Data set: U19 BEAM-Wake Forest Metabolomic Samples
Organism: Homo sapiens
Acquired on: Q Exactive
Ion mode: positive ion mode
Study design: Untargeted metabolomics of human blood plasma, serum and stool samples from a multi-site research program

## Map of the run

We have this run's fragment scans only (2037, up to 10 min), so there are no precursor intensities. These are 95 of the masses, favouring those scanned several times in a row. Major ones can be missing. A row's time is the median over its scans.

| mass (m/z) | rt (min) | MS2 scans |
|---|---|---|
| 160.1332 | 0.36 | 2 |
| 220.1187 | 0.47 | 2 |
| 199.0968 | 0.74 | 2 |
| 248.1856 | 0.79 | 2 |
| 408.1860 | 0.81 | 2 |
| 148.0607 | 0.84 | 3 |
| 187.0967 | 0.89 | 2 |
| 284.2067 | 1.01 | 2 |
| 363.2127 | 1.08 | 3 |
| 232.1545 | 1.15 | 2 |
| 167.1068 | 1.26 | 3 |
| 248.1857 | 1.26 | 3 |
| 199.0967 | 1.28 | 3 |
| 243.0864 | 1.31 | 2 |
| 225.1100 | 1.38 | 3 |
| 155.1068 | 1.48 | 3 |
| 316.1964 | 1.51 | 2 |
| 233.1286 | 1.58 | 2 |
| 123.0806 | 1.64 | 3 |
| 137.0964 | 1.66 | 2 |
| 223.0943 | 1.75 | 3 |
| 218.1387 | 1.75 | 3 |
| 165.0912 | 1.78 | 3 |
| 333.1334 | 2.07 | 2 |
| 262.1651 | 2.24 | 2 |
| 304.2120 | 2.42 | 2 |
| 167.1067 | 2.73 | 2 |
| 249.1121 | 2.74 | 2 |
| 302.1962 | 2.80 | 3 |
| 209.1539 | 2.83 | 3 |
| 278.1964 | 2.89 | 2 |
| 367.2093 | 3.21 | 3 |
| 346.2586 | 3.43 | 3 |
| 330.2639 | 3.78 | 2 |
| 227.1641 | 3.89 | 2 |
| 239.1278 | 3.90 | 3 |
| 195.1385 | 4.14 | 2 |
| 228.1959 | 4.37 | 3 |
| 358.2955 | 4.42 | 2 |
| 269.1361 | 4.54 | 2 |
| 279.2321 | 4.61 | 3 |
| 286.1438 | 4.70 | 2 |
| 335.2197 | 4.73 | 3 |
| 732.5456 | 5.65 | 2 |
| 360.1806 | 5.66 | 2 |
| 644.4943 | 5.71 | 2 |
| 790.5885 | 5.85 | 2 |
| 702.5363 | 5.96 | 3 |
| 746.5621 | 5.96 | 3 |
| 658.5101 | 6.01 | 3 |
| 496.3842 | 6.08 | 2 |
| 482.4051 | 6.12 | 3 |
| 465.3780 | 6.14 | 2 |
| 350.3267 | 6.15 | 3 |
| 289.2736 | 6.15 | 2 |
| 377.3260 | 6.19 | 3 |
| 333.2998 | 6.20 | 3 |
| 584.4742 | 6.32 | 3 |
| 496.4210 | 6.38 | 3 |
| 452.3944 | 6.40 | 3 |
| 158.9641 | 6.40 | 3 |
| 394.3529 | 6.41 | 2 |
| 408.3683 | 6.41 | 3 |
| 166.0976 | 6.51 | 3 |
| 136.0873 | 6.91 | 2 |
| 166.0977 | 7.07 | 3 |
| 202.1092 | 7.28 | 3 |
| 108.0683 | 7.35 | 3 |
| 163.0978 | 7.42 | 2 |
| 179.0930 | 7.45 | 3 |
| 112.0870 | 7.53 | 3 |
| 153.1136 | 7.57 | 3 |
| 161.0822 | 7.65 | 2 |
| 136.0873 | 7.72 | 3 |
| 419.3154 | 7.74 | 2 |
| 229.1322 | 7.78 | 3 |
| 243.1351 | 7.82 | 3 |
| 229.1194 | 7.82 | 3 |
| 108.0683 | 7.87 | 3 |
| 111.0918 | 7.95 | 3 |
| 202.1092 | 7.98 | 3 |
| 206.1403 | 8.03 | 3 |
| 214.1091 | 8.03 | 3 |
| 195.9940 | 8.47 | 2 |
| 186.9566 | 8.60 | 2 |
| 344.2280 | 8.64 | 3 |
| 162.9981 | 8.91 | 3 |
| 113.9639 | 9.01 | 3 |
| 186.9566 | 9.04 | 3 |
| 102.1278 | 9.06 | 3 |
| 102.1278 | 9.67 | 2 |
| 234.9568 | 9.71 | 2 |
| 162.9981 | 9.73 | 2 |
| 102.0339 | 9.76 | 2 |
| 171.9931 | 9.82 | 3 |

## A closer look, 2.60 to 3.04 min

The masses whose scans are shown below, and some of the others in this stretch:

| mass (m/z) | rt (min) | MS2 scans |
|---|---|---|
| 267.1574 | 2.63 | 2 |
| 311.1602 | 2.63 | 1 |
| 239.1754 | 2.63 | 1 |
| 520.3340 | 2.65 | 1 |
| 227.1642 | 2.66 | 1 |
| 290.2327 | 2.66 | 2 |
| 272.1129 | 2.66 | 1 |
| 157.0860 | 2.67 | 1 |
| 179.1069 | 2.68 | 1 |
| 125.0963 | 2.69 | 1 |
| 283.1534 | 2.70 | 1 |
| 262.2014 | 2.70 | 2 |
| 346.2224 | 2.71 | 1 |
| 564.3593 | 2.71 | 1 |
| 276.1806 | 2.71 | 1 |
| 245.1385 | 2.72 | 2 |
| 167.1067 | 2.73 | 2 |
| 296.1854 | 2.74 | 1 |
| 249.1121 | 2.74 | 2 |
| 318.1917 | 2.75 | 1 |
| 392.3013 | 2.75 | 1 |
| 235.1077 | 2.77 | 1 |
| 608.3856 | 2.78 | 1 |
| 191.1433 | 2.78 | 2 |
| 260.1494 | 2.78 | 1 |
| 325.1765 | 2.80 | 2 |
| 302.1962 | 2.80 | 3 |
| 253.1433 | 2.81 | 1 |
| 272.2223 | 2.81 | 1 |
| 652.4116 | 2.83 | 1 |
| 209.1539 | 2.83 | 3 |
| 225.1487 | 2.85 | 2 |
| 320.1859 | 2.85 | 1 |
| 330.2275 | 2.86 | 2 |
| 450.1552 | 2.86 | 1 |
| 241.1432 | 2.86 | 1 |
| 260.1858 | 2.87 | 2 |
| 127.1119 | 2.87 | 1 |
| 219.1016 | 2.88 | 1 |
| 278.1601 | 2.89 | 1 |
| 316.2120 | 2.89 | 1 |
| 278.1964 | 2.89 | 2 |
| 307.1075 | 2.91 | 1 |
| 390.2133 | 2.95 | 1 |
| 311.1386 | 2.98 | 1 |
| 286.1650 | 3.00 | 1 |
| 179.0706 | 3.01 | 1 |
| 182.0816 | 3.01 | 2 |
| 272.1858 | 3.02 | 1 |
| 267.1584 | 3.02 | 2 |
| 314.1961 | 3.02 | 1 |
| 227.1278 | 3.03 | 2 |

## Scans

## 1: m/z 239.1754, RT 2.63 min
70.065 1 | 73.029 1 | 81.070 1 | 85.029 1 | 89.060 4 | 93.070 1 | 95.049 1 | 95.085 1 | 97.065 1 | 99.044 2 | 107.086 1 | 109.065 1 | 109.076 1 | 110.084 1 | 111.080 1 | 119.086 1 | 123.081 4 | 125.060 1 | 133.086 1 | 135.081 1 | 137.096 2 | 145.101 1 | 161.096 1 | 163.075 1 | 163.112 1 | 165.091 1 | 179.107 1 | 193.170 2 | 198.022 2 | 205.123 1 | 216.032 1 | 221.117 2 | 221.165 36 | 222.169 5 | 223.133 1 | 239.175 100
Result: Ion C13H23N2O2+, likely [M+H]+ of C13H22N2O2; structure open. (p = 0.74).
Fragment ions:
239.175: C13H23N2O2+ (precursor)
221.165: C13H21N2O+ (H2O lost)
193.170: C12H21N2+ (CH2O2 lost)
137.096: C9H13O+
123.081: C8H11O+
109.065: C7H9O+
99.044: C5H7O2+
95.049: C6H7O+

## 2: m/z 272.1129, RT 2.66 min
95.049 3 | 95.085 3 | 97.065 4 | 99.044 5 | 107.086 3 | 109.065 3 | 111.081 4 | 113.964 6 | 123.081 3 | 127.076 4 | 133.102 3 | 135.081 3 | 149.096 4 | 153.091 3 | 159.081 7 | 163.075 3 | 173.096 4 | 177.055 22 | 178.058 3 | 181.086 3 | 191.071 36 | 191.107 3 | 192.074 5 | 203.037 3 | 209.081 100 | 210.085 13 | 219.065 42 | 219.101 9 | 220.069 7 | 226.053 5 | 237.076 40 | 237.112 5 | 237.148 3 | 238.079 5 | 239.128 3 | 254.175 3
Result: Ion C12H18NO6+, likely [M+NH4]+ of C12H14O6; structure open. (p = 0.96).
Fragment ions:
237.076: C12H13O5+ (H2O + NH3 lost)
219.065: C12H11O4+ (2 H2O + NH3 lost)
209.081: C11H13O4+ (CH5NO2 lost)
191.071: C11H11O3+
177.055: C10H9O3+
159.081: C11H11O+
127.076: C7H11O2+
111.081: C7H11O+
99.044: C5H7O2+

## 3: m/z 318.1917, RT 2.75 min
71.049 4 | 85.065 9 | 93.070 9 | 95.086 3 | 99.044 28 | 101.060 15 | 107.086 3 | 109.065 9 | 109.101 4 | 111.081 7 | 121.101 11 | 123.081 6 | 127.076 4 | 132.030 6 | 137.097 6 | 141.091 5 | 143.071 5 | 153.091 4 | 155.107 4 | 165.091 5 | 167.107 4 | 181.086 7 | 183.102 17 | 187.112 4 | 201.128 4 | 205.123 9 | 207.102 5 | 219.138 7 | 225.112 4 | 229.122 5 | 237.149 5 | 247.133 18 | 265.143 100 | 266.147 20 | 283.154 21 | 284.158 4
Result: Ion C15H28NO6+, likely [M+NH4]+ of C15H24O6; structure open. (p = 0.99).
Fragment ions:
283.154: C15H23O5+ (H2O + NH3 lost)
265.143: C15H21O4+ (2 H2O + NH3 lost)
247.133: C15H19O3+
237.149: C14H21O3+
229.122: C15H17O2+
225.112: C12H17O4+
219.138: C14H19O2+
207.102: C12H15O3+
205.123: C13H17O2+
183.102: C10H15O3+
165.091: C10H13O2+
155.107: C9H15O2+
153.091: C9H13O2+
143.071: C7H11O3+
141.091: C8H13O2+
137.097: C9H13O+
127.076: C7H11O2+
123.081: C8H11O+
121.101: C9H13+
111.081: C7H11O+
109.065: C7H9O+
101.060: C5H9O2+
99.044: C5H7O2+
93.070: C7H9+
85.065: C5H9O+
71.049: C4H7O+

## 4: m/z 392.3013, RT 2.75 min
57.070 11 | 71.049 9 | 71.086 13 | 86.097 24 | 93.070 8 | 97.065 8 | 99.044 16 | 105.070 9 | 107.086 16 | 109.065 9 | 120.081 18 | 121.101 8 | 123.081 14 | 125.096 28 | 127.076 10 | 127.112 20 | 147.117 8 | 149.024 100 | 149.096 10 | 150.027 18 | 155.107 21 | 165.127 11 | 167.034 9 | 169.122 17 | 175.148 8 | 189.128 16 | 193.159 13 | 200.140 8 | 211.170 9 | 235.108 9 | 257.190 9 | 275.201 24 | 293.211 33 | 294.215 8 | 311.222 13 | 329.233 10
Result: Low-mass fragments fit 169.122 C10H17O2+, 165.127 C11H17O+, 155.107 C9H15O2+, 149.096 C10H13O+, 147.117 C11H15+, 127.112 C8H15O+, 127.076 C7H11O2+, 125.096 C8H13O+, 123.081 C8H11O+, 121.101 C9H13+, 120.081 C8H10N+, 109.065 C7H9O+, 107.086 C8H11+, 105.070 C8H9+, 99.044 C5H7O2+, 97.065 C6H9O+, 93.070 C7H9+, 86.097 C5H12N+, 71.086 C5H11+, 71.049 C4H7O+, 57.070 C4H9+. Often a marker: 120.081 (phenylalanine immonium), 86.097 (leucine or isoleucine immonium); isomers are possible. No confident formula. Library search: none.

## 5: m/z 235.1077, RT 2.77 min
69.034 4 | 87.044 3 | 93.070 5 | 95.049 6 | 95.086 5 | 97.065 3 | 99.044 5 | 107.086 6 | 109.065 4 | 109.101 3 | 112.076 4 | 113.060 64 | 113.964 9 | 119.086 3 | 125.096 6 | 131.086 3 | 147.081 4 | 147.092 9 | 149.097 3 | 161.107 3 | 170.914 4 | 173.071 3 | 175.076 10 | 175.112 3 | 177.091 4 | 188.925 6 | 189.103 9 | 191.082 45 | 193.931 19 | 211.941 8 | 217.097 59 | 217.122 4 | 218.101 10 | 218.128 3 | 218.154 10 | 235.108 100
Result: Composition C12H15N2O3+; not identified further. (p = 0.98).
Fragment ions:
235.108: C12H15N2O3+ (precursor)
217.097: C12H13N2O2+ (H2O lost)
191.082: C10H11N2O2+ (C2H4O lost)
189.103: C11H13N2O+ (CH2O2 lost)
177.091: C11H13O2+ (CH2N2O lost)
175.076: C11H11O2+ (CH4N2O lost)
173.071: C10H9N2O+ (C2H6O2 lost)
161.107: C10H13N2+ (C2H2O3 lost)
149.097: C10H13O+ (C2H2N2O2 lost)
147.092: C9H11N2+ (C3H4O3 lost)
147.081: C10H11O+ (C2H4N2O2 lost)
131.086: C10H11+
125.096: C8H13O+
119.086: C9H11+
113.060: C6H9O2+
112.076: C6H10NO+
109.101: C8H13+
109.065: C7H9O+
107.086: C8H11+
99.044: C5H7O2+
97.065: C6H9O+
95.086: C7H11+
95.049: C6H7O+
93.070: C7H9+
87.044: C4H7O2+
69.034: C4H5O+

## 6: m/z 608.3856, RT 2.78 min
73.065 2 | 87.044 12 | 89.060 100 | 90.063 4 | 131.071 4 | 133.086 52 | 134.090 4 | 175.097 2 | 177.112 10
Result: Level 3: C26H54O14 | [M+NH4]+ | HO-PEG13-OH or isomer | OCCOCCOCCOCCOCCOCCOCCOCCOCCOCCOCCOCCOCCO.
Fragment ions:
177.112: C8H17O4+
133.086: C6H13O3+
89.060: C4H9O2+
87.044: C4H7O2+
73.065: C4H9O+

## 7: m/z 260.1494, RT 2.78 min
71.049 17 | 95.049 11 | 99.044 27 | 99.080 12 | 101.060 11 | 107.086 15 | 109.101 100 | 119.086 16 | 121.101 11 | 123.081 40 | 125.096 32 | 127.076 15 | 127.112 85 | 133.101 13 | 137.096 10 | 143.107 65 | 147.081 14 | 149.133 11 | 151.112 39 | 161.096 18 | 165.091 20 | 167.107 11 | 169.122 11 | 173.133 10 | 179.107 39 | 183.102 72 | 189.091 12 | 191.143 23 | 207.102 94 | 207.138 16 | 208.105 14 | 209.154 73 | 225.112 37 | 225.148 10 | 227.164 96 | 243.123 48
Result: Ion C12H22NO5+, likely [M+NH4]+ of C12H18O5; structure open. (p = 0.97).
Fragment ions:
243.123: C12H19O5+ (NH3 lost)
225.112: C12H17O4+ (H2O + NH3 lost)
207.102: C12H15O3+ (2 H2O + NH3 lost)
189.091: C12H13O2+
183.102: C10H15O3+ (C2H7NO2 lost)
179.107: C11H15O2+
169.122: C10H17O2+ (C2H5NO3 lost)
167.107: C10H15O2+ (C2H7NO3 lost)
165.091: C10H13O2+
161.096: C11H13O+
151.112: C10H15O+
149.133: C11H17+
147.081: C10H11O+
143.107: C8H15O2+
137.096: C9H13O+
133.101: C10H13+
127.112: C8H15O+
127.076: C7H11O2+
125.096: C8H13O+
123.081: C8H11O+
121.101: C9H13+
119.086: C9H11+
109.101: C8H13+
107.086: C8H11+
101.060: C5H9O2+
99.080: C6H11O+
99.044: C5H7O2+
95.049: C6H7O+
71.049: C4H7O+

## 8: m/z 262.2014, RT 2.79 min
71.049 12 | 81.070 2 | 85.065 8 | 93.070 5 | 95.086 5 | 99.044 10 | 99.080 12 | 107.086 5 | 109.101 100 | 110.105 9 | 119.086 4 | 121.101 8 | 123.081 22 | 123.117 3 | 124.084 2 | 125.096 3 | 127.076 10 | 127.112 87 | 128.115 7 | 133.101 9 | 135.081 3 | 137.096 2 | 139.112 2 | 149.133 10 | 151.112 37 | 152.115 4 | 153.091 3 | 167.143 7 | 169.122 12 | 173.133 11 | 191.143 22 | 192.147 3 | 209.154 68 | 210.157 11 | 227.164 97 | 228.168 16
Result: Ion C13H28NO4+, likely [M+NH4]+ of C13H24O4; structure open. (p = 0.99).
Fragment ions:
227.164: C13H23O3+ (H2O + NH3 lost)
209.154: C13H21O2+ (2 H2O + NH3 lost)
191.143: C13H19O+
173.133: C13H17+
169.122: C10H17O2+
167.143: C11H19O+
151.112: C10H15O+
149.133: C11H17+
133.101: C10H13+
127.112: C8H15O+
127.076: C7H11O2+
123.081: C8H11O+
121.101: C9H13+
109.101: C8H13+
107.086: C8H11+
99.080: C6H11O+
99.044: C5H7O2+
95.086: C7H11+
93.070: C7H9+
85.065: C5H9O+
71.049: C4H7O+
Ranked candidates for C13H24O4 [M+NH4]+:
CC(=O)CCC(O)C1(C)CCC(C(C)(C)O)O1 0.11
something else 0.89

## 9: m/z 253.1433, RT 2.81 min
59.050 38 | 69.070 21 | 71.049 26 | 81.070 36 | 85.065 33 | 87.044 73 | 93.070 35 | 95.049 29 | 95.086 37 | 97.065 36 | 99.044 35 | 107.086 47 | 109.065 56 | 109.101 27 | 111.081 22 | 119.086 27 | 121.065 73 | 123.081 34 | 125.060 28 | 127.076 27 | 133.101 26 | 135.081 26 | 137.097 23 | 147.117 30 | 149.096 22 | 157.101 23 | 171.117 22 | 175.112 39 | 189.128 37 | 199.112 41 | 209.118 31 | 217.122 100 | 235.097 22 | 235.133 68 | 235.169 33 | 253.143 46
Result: Composition C14H21O4+; not identified further. (p = 0.99).
Fragment ions:
253.143: C14H21O4+ (precursor)
235.133: C14H19O3+ (H2O lost)
217.122: C14H17O2+ (2 H2O lost)
209.118: C12H17O3+ (C2H4O lost)
199.112: C14H15O+ (3 H2O lost)
189.128: C13H17O+ (CH2O2 + H2O lost)
175.112: C12H15O+ (C2H6O3 lost)
171.117: C13H15+
157.101: C12H13+
149.096: C10H13O+
147.117: C11H15+
137.097: C9H13O+
135.081: C9H11O+
133.101: C10H13+
127.076: C7H11O2+
125.060: C7H9O2+
123.081: C8H11O+
121.065: C8H9O+
119.086: C9H11+
111.081: C7H11O+
109.101: C8H13+
109.065: C7H9O+
107.086: C8H11+
99.044: C5H7O2+
97.065: C6H9O+
95.086: C7H11+
95.049: C6H7O+
93.070: C7H9+
87.044: C4H7O2+
85.065: C5H9O+
81.070: C6H9+
71.049: C4H7O+
69.070: C5H9+
59.050: C3H7O+

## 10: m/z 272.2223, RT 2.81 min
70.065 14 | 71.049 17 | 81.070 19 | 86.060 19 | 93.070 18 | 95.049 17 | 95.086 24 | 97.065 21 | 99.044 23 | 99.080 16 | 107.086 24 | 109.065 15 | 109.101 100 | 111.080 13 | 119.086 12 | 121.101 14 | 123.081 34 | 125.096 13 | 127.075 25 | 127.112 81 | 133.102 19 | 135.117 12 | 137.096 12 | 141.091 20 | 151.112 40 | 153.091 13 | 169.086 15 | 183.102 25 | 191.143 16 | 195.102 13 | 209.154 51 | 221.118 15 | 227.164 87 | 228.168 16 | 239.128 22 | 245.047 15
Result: Ion C15H30NO3+, likely [M+NH4]+ of C15H26O3; structure open. (p = 0.95).
Fragment ions:
227.164: C13H23O3+ (C2H7N lost)
209.154: C13H21O2+
191.143: C13H19O+
141.091: C8H13O2+
137.096: C9H13O+
135.117: C10H15+
133.102: C10H13+
127.112: C8H15O+
127.075: C7H11O2+
125.096: C8H13O+
123.081: C8H11O+
121.101: C9H13+
119.086: C9H11+
111.080: C7H11O+
109.101: C8H13+
109.065: C7H9O+
107.086: C8H11+
99.080: C6H11O+
99.044: C5H7O2+
97.065: C6H9O+
95.086: C7H11+
95.049: C6H7O+
93.070: C7H9+
81.070: C6H9+
71.049: C4H7O+

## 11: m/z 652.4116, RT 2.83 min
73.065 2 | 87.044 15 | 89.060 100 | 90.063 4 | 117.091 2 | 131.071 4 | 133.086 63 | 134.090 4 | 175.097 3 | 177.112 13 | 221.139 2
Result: C28H58O15, [M+NH4]+: HO-PEG14-OH or an isomer (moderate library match). C(COCCOCCOCCOCCOCCOCCOCCOCCOCCO)OCCOCCOCCOCCO.
Fragment ions:
221.139: C10H21O5+
177.112: C8H17O4+
175.097: C8H15O4+
133.086: C6H13O3+
131.071: C6H11O3+
117.091: C6H13O2+
89.060: C4H9O2+
87.044: C4H7O2+
73.065: C4H9O+

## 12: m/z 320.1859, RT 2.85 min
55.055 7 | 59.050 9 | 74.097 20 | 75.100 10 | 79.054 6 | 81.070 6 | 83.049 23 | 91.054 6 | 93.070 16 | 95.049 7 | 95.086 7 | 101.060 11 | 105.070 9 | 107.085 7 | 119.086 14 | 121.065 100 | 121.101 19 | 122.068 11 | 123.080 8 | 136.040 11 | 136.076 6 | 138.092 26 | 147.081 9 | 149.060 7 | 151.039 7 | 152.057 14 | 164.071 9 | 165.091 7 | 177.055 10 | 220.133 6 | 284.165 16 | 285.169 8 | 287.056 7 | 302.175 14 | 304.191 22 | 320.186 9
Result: Ion C18H26NO4+, likely [M+H]+ of C18H25NO4; structure open. (p = 0.90). Likely class: Phenols.
Fragment ions:
320.186: C18H26NO4+ (precursor)
302.175: C18H24NO3+ (H2O lost)
284.165: C18H22NO2+ (2 H2O lost)
220.133: C13H18NO2+
177.055: C10H9O3+
165.091: C10H13O2+
164.071: C9H10NO2+
151.039: C8H7O3+
149.060: C9H9O2+
147.081: C10H11O+
138.092: C8H12NO+
136.076: C8H10NO+
136.040: C7H6NO2+
123.080: C8H11O+
121.101: C9H13+
121.065: C8H9O+
119.086: C9H11+
107.085: C8H11+
105.070: C8H9+
101.060: C5H9O2+
95.086: C7H11+
95.049: C6H7O+
93.070: C7H9+
91.054: C7H7+
83.049: C5H7O+
81.070: C6H9+
79.054: C6H7+
74.097: C4H12N+
59.050: C3H7O+
55.055: C4H7+

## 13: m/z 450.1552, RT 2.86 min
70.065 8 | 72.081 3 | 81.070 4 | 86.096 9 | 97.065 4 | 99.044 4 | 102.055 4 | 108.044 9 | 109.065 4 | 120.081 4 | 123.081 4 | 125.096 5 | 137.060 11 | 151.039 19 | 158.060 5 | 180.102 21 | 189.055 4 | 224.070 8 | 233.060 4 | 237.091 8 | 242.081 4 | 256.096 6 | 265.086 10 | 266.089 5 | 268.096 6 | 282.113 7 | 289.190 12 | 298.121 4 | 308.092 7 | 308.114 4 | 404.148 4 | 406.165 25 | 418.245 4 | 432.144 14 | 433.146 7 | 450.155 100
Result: Ion C25H24NO7+, likely [M+H]+ of C25H23NO7; structure open. (p = 0.90).
Fragment ions:
450.155: C25H24NO7+ (precursor)
432.144: C25H22NO6+ (H2O lost)
406.165: C24H24NO5+ (CO2 lost)
308.114: C15H18NO6+
308.092: C18H14NO4+
298.121: C18H18O4+•
282.113: C17H16NO3+
268.096: C16H14NO3+
265.086: C17H13O3+
256.096: C15H14NO3+
242.081: C14H12NO3+
237.091: C16H13O2+
233.060: C16H9O2+
224.070: C14H10NO2+
189.055: C11H9O3+
180.102: C10H14NO2+
158.060: C10H8NO+
151.039: C8H7O3+
137.060: C8H9O2+
125.096: C8H13O+
123.081: C8H11O+
120.081: C8H10N+
109.065: C7H9O+
108.044: C6H6NO+
102.055: C4H8NO2+
99.044: C5H7O2+
97.065: C6H9O+
86.096: C5H12N+
81.070: C6H9+
72.081: C4H10N+
70.065: C4H8N+

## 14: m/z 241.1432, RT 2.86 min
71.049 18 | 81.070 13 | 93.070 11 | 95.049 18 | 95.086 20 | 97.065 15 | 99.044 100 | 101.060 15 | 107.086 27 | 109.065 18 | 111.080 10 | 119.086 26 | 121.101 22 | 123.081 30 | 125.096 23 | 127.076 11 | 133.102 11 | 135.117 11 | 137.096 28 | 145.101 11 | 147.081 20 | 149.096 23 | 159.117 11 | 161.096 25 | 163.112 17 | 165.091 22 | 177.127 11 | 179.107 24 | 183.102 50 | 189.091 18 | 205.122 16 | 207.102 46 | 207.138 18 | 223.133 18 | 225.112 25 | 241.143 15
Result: Composition C13H21O4+; not identified further. (p = 0.97).
Fragment ions:
241.143: C13H21O4+ (precursor)
225.112: C12H17O4+ (CH4 lost)
223.133: C13H19O3+ (H2O lost)
207.102: C12H15O3+
205.122: C13H17O2+ (2 H2O lost)
189.091: C12H13O2+
183.102: C10H15O3+ (C3H6O lost)
179.107: C11H15O2+ (C2H6O2 lost)
177.127: C12H17O+ (CH2O2 + H2O lost)
165.091: C10H13O2+ (C3H8O2 lost)
163.112: C11H15O+ (C2H6O3 lost)
161.096: C11H13O+
159.117: C12H15+
149.096: C10H13O+ (C3H8O3 lost)
147.081: C10H11O+
145.101: C11H13+
137.096: C9H13O+
135.117: C10H15+
133.102: C10H13+
127.076: C7H11O2+
125.096: C8H13O+
123.081: C8H11O+
121.101: C9H13+
119.086: C9H11+
111.080: C7H11O+
109.065: C7H9O+
107.086: C8H11+
101.060: C5H9O2+
99.044: C5H7O2+
97.065: C6H9O+
95.086: C7H11+
95.049: C6H7O+
93.070: C7H9+
81.070: C6H9+
71.049: C4H7O+

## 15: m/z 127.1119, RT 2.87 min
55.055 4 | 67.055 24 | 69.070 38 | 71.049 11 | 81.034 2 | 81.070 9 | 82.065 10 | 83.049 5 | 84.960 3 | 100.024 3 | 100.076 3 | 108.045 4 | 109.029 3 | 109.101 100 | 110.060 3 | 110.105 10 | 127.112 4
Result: Composition C8H15O+; not identified further. (p = 1.00).
Fragment ions:
127.112: C8H15O+ (precursor)
109.101: C8H13+ (H2O lost)
83.049: C5H7O+ (C3H8 lost)
81.070: C6H9+ (C2H6O lost)
71.049: C4H7O+ (C4H8 lost)
69.070: C5H9+ (C3H6O lost)
67.055: C5H7+ (C3H8O lost)
Ranked candidates for C8H14O [M+H]+:
sulcatone, CC(=O)CCC=C(C)C 0.17
5-Octen-2-one, CCC=CCCC(C)=O 0.05
5-Methyl-5-hepten-2-one, CC=C(C)CCC(C)=O 0.05
something else 0.73

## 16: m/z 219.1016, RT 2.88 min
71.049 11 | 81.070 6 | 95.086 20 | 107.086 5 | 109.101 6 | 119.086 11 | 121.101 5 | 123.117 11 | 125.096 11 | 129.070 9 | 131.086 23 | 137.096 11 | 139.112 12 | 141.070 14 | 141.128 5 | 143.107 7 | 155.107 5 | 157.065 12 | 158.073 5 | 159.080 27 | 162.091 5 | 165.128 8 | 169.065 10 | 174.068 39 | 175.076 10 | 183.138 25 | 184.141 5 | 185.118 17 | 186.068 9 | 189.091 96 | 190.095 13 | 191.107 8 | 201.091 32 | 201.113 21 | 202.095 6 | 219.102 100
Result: Composition C13H15O3+; not identified further. (p = 1.00).
Fragment ions:
219.102: C13H15O3+ (precursor)
201.091: C13H13O2+ (H2O lost)
191.107: C12H15O2+ (CO lost)
189.091: C12H13O2+ (CH2O lost)
175.076: C11H11O2+ (C2H4O lost)
174.068: C11H10O2+•
169.065: C12H9O+
159.080: C11H11O+ (C2H4O2 lost)
157.065: C11H9O+ (C2H6O2 lost)
141.070: C11H9+ (C2H6O3 lost)
137.096: C9H13O+ (C4H2O2 lost)
131.086: C10H11+ (C3H4O3 lost)
129.070: C10H9+ (C3H6O3 lost)
121.101: C9H13+ (C4H2O3 lost)
119.086: C9H11+
107.086: C8H11+
95.086: C7H11+
81.070: C6H9+
71.049: C4H7O+

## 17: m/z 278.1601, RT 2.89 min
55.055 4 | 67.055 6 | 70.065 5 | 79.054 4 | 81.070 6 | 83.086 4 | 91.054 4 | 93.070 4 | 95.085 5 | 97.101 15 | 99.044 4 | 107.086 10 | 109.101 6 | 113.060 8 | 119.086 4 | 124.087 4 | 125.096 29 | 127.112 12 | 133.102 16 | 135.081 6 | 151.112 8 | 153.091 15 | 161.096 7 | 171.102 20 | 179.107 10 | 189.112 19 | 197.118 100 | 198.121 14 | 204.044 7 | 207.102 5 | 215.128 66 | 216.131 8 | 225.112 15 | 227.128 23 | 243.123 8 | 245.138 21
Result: Ion C12H24NO6+, likely [M+NH4]+ of C12H20O6; structure open. (p = 0.94).
Fragment ions:
243.123: C12H19O5+ (H2O + NH3 lost)
225.112: C12H17O4+ (2 H2O + NH3 lost)
215.128: C11H19O4+ (CH5NO2 lost)
207.102: C12H15O3+
197.118: C11H17O3+
189.112: C9H17O4+ (C3H7NO2 lost)
179.107: C11H15O2+
171.102: C9H15O3+
161.096: C11H13O+
153.091: C9H13O2+
151.112: C10H15O+
135.081: C9H11O+
133.102: C10H13+
127.112: C8H15O+
125.096: C8H13O+
113.060: C6H9O2+
109.101: C8H13+
107.086: C8H11+
99.044: C5H7O2+
97.101: C7H13+
95.085: C7H11+
91.054: C7H7+
81.070: C6H9+
67.055: C5H7+
55.055: C4H7+
Ranked candidates for C12H20O6 [M+NH4]+:
O=C(O)CCCCCCCC(=O)CC(O)C(=O)O (in silico) 0.14
8-[(2S,4S)-2,4-dihydroxy-3-oxooxolan-2-yl]octanoic acid, O=C(O)CCCCCCCC1(O)OCC(O)C1=O 0.09
something else 0.77

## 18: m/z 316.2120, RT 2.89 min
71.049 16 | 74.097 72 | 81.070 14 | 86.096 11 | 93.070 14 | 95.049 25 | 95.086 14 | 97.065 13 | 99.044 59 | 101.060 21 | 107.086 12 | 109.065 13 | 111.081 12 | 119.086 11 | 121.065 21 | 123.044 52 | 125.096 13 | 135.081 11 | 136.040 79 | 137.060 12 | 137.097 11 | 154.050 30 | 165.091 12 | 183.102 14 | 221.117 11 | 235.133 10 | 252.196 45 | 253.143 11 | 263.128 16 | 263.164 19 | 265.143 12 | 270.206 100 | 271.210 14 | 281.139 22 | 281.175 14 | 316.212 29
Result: Composition C16H30NO5+; not identified further. (p = 0.99).
Fragment ions:
316.212: C16H30NO5+ (precursor)
281.175: C16H25O4+ (H2O + NH3 lost)
270.206: C15H28NO3+ (CH2O2 lost)
263.164: C16H23O3+ (2 H2O + NH3 lost)
253.143: C14H21O4+
252.196: C15H26NO2+ (CH2O2 + H2O lost)
235.133: C14H19O3+
221.117: C13H17O3+
183.102: C10H15O3+
165.091: C10H13O2+
154.050: C7H8NO3+
137.097: C9H13O+
137.060: C8H9O2+
136.040: C7H6NO2+
135.081: C9H11O+
125.096: C8H13O+
123.044: C7H7O2+
121.065: C8H9O+
119.086: C9H11+
111.081: C7H11O+
109.065: C7H9O+
107.086: C8H11+
101.060: C5H9O2+
99.044: C5H7O2+
97.065: C6H9O+
95.086: C7H11+
95.049: C6H7O+
93.070: C7H9+
86.096: C5H12N+
81.070: C6H9+
74.097: C4H12N+
71.049: C4H7O+

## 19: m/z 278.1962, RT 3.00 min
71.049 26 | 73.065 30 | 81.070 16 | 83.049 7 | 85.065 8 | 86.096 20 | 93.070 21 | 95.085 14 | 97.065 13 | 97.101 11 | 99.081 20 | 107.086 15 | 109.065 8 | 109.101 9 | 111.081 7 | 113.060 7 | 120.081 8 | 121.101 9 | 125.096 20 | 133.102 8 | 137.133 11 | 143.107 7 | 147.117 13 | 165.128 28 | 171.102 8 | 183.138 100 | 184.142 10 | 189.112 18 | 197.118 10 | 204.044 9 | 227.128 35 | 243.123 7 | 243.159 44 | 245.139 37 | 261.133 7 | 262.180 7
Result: Composition C13H28NO5+; not identified further. (p = 0.98).
Fragment ions:
243.159: C13H23O4+ (H2O + NH3 lost)
197.118: C11H17O3+
189.112: C9H17O4+ (C4H11NO lost)
183.138: C11H19O2+
165.128: C11H17O+
147.117: C11H15+
143.107: C8H15O2+
137.133: C10H17+
133.102: C10H13+
125.096: C8H13O+
121.101: C9H13+
113.060: C6H9O2+
111.081: C7H11O+
109.101: C8H13+
109.065: C7H9O+
107.086: C8H11+
99.081: C6H11O+
97.101: C7H13+
97.065: C6H9O+
95.085: C7H11+
93.070: C7H9+
85.065: C5H9O+
83.049: C5H7O+
81.070: C6H9+
73.065: C4H9O+
71.049: C4H7O+

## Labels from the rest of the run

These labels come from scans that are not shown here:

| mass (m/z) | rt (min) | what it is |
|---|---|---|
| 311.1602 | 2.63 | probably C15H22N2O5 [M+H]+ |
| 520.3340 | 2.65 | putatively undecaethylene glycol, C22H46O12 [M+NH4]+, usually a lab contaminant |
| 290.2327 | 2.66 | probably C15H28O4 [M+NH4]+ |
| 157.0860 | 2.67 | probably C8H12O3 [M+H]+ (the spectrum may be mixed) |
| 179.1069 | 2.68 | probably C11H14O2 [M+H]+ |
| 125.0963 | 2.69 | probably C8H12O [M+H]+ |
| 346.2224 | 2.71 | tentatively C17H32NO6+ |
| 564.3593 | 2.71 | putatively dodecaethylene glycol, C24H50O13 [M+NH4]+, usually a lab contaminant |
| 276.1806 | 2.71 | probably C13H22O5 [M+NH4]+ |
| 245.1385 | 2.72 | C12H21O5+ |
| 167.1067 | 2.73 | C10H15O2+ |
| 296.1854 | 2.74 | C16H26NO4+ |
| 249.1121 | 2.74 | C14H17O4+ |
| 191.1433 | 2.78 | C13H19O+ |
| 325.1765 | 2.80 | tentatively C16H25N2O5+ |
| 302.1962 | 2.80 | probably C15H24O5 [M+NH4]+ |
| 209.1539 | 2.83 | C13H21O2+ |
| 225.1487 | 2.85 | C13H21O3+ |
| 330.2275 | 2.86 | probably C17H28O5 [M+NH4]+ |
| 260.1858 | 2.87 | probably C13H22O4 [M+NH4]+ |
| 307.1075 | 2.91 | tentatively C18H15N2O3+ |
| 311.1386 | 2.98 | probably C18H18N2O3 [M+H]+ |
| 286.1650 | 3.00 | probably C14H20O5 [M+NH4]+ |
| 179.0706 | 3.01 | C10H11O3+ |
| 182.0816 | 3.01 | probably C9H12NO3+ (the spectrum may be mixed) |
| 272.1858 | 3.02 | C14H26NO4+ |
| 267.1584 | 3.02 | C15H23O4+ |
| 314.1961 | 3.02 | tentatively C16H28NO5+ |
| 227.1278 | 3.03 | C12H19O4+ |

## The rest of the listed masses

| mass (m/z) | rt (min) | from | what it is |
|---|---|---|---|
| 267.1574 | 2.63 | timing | probably [M+Na]+ of the molecule that gives 262.2014 (C13H24O4) |
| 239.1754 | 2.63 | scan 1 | probably C13H22N2O2 [M+H]+ |
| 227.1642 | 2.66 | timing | probably [M+H-H2O]+ of the molecule that gives 262.2014 (C13H24O4) |
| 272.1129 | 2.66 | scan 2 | probably C12H14O6 [M+NH4]+ |
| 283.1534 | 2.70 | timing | probably [M+H-H2O]+ of the molecule that gives 318.1917 (C15H24O6) |
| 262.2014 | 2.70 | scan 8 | probably C13H24O4 [M+NH4]+ |
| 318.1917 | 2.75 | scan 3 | probably C15H24O6 [M+NH4]+ |
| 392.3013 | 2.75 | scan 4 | unknown |
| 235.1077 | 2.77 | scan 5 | C12H15N2O3+ |
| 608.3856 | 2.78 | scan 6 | tentatively HO-PEG13-OH or an isomer, C26H54O14 [M+NH4]+, usually a lab contaminant |
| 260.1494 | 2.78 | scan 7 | probably C12H18O5 [M+NH4]+ |
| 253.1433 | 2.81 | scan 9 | C14H21O4+ |
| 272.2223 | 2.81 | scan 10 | probably C15H26O3 [M+NH4]+ |
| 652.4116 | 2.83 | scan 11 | tentatively HO-PEG14-OH or an isomer, C28H58O15 [M+NH4]+, usually a lab contaminant |
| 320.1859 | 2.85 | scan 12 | probably C18H25NO4 [M+H]+ |
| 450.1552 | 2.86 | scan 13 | probably C25H23NO7 [M+H]+ |
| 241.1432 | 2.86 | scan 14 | C13H21O4+ |
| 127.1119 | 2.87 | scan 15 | C8H15O+ |
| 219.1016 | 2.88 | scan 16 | C13H15O3+ |
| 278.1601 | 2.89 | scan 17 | probably C12H20O6 [M+NH4]+ |
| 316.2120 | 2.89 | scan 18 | C16H30NO5+ |
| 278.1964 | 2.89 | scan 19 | C13H28NO5+ |
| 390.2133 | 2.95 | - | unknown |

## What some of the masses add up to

- At 2.70 min, 3 masses probably come from one molecule, C13H24O4: 262.2014 [M+NH4]+, 267.1574 [M+Na]+ and 227.1642 [M+H-H2O]+.
- At 2.75 min, 2 masses probably come from one molecule, C15H24O6: 318.1917 [M+NH4]+ and 283.1534 [M+H-H2O]+.